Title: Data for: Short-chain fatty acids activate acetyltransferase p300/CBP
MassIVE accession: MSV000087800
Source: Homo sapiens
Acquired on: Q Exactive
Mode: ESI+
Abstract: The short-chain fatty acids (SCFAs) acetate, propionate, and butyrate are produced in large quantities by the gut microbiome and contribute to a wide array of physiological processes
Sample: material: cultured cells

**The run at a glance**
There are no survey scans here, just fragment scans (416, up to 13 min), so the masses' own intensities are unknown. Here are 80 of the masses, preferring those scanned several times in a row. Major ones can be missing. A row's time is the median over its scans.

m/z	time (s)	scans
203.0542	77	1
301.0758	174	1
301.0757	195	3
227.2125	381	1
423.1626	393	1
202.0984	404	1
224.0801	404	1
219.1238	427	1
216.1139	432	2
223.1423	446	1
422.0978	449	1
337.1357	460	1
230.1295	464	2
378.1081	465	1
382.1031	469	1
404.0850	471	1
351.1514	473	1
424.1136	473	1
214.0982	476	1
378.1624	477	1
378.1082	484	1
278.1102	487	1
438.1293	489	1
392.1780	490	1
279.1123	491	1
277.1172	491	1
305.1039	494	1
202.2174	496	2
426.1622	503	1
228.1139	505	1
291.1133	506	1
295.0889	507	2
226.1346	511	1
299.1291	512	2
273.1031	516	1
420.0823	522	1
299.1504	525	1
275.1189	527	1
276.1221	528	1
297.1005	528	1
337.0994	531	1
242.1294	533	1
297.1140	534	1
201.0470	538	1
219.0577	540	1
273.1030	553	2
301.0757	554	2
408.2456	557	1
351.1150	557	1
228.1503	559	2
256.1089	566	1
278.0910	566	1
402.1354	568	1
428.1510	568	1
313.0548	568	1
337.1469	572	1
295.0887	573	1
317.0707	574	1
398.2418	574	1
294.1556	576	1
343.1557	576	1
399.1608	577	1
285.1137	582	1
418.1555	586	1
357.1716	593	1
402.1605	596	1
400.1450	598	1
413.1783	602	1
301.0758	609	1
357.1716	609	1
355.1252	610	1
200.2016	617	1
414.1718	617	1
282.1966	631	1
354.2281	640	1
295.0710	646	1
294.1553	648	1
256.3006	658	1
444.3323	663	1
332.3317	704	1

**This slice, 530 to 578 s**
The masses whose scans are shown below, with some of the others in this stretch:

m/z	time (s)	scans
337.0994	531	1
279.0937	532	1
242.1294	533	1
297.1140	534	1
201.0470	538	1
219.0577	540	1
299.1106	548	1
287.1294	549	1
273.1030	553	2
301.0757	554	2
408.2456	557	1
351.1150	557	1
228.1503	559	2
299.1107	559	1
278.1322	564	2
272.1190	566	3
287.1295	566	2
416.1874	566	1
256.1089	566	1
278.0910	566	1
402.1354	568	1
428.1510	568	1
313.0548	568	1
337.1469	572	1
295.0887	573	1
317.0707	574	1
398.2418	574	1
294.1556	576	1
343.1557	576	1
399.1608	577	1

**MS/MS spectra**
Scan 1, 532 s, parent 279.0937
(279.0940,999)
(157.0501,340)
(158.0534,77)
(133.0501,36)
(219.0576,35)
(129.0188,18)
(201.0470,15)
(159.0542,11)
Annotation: Tentative composition C18H16OP+.

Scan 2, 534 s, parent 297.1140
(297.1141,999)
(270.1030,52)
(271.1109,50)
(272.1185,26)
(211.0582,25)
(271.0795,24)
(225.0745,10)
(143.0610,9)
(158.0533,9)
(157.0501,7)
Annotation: Precursor loses HCN to 270.1030. Fragments with one fitting formula: 143.0610 C9H7N2+.

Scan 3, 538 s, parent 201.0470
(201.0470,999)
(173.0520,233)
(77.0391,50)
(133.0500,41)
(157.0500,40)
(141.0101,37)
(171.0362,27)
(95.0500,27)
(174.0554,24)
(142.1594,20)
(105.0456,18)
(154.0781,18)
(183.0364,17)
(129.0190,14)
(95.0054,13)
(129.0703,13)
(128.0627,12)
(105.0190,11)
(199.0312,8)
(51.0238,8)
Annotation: Tentative composition C12H10OP+. A better scan would help confirm this.

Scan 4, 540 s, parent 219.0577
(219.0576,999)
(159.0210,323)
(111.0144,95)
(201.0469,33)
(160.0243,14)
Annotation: Tentative composition C12H12O2P+.

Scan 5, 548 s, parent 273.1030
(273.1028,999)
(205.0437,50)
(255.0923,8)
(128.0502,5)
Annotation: Ion formula C18H13N2O+; adduct and structure open. A better scan would help confirm this.

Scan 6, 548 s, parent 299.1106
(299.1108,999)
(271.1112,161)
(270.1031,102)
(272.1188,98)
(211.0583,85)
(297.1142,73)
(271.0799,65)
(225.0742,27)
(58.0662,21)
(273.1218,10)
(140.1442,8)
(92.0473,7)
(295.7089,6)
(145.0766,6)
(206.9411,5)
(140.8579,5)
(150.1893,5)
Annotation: Ion formula C12H20NaO7+; adduct and structure open.

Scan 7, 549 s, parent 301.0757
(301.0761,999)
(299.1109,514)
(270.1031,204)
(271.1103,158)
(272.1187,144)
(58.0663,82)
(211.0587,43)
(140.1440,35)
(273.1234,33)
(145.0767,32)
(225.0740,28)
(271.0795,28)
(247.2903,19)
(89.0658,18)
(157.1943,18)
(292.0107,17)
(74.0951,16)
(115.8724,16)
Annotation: Tentative composition C18H15NaOP+. Another ion of the same compound would help confirm this.

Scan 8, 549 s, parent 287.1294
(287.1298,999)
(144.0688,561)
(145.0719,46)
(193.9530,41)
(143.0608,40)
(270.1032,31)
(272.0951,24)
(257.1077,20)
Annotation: Tentative composition C18H15N4+.
Peak formulas, by exact mass:
143.0608 C9H7N2+
144.0688 C9H8N2+•
270.1032 C18H12N3+ (NH3 lost)
287.1298 C18H15N4+ (precursor)

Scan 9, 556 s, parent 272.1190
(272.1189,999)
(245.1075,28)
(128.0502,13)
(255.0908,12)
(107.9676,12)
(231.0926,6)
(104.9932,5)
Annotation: Tentative composition C18H14N3+.

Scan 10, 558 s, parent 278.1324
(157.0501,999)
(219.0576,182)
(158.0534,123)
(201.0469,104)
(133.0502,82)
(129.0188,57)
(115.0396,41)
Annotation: Likely Triethyl citrate, CCOC(=O)CC(O)(CC(=O)OCC)C(=O)OCC (C12H20O7, [M+H]+). The selected precursor is its M+1 isotope peak.

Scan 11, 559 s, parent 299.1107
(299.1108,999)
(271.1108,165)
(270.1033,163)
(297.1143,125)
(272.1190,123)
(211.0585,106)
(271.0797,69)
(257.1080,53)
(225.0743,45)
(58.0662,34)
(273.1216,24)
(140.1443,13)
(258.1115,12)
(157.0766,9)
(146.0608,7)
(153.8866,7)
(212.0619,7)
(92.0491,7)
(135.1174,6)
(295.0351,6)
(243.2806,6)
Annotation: Ion formula C12H20NaO7+; adduct and structure open.

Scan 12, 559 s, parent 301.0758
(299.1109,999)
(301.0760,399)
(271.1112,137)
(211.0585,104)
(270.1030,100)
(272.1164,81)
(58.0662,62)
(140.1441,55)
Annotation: Tentative composition C18H15NaOP+. Another ion of the same compound would help confirm this. Much of the strong signal is not assigned to this ion.

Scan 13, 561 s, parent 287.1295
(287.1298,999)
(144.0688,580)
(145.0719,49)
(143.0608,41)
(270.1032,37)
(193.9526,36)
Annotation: Tentative composition C18H15N4+.
Peak formulas, by exact mass:
143.0608 C9H7N2+
144.0688 C9H8N2+•
270.1032 C18H12N3+ (NH3 lost)
287.1298 C18H15N4+ (precursor)

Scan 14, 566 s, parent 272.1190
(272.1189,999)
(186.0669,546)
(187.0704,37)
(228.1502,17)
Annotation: Ion formula C18H14N3+; adduct and structure open. A better scan would help confirm this.

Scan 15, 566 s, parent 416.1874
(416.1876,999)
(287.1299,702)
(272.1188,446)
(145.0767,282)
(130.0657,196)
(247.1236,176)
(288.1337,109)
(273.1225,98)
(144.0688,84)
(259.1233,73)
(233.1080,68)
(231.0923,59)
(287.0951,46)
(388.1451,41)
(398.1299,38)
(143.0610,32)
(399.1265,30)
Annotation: Fragments with one fitting formula: 145.0767 C9H9N2+, 130.0657 C9H8N+.

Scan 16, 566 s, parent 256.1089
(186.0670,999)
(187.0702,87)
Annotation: Tentative composition C14H14N3O2+.
Peak formulas, by exact mass:
186.0670 C10H8N3O+ (C4H6O lost)

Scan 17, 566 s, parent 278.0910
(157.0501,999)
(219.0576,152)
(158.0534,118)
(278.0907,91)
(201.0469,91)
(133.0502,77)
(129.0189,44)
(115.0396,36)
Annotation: Formula candidates: C9H17N3O5P+ 0.10.

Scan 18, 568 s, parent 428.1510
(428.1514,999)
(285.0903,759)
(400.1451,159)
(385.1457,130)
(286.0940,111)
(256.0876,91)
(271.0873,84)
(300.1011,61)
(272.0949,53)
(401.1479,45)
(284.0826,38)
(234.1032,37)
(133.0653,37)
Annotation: Precursor loses HNCO to 385.1457.

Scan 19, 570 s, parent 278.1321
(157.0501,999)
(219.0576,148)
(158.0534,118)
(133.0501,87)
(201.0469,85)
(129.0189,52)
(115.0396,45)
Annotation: Likely Triethyl citrate, CCOC(=O)CC(O)(CC(=O)OCC)C(=O)OCC (C12H20O7, [M+H]+). The selected precursor is its M+1 isotope peak.

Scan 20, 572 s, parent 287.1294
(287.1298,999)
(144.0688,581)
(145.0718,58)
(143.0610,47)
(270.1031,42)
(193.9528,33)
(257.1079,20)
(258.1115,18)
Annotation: Tentative composition C18H15N4+.
Peak formulas, by exact mass:
143.0610 C9H7N2+
144.0688 C9H8N2+•
270.1031 C18H12N3+ (NH3 lost)
287.1298 C18H15N4+ (precursor)

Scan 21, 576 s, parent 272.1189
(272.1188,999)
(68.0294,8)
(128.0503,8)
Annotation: Ion formula C18H14N3+; adduct and structure open. A better scan would help confirm this.

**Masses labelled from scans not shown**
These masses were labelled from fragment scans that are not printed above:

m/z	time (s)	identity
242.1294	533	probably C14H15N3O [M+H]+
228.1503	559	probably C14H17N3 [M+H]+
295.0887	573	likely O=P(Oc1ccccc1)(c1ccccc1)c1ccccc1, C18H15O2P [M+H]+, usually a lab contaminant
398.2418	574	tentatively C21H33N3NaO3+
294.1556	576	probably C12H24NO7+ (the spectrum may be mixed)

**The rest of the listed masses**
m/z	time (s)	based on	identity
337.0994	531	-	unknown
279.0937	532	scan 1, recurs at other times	tentatively C18H16OP+ (perhaps background, or a peak's tail)
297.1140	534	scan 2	unknown
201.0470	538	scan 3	tentatively C12H10OP+
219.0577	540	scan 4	tentatively C12H12O2P+
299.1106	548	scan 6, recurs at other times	probably C12H20NaO7+ (perhaps background, or a peak's tail)
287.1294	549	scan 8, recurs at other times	tentatively C18H15N4+ (perhaps background, or a peak's tail)
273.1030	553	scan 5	probably C18H13N2O+
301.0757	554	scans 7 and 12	tentatively C18H15NaOP+
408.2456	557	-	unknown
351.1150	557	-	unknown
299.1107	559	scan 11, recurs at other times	probably C12H20NaO7+ (perhaps background, or a peak's tail)
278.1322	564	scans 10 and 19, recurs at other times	perhaps an isotope peak of C12H21O7+ (perhaps background, or a peak's tail)
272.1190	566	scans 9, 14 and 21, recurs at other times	tentatively C18H14N3+ (perhaps background, or a peak's tail)
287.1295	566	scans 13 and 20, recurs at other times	tentatively C18H15N4+ (perhaps background, or a peak's tail)
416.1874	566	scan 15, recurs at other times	unknown (perhaps background, or a peak's tail)
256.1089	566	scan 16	tentatively C14H14N3O2+
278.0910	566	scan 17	unknown
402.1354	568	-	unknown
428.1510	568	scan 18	unknown
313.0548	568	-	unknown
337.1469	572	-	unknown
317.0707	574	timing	probably [M+Na]+ of the molecule that gives 295.0887 (likely O=P(Oc1ccccc1)(c1ccccc1)c1ccccc1), usually a lab contaminant
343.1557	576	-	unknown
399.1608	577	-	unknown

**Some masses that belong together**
- At 573 s, 2 masses probably come from one molecule, likely O=P(Oc1ccccc1)(c1ccccc1)c1ccccc1 (C18H15O2P), usually a lab contaminant: 295.0887 [M+H]+ and 317.0707 [M+Na]+.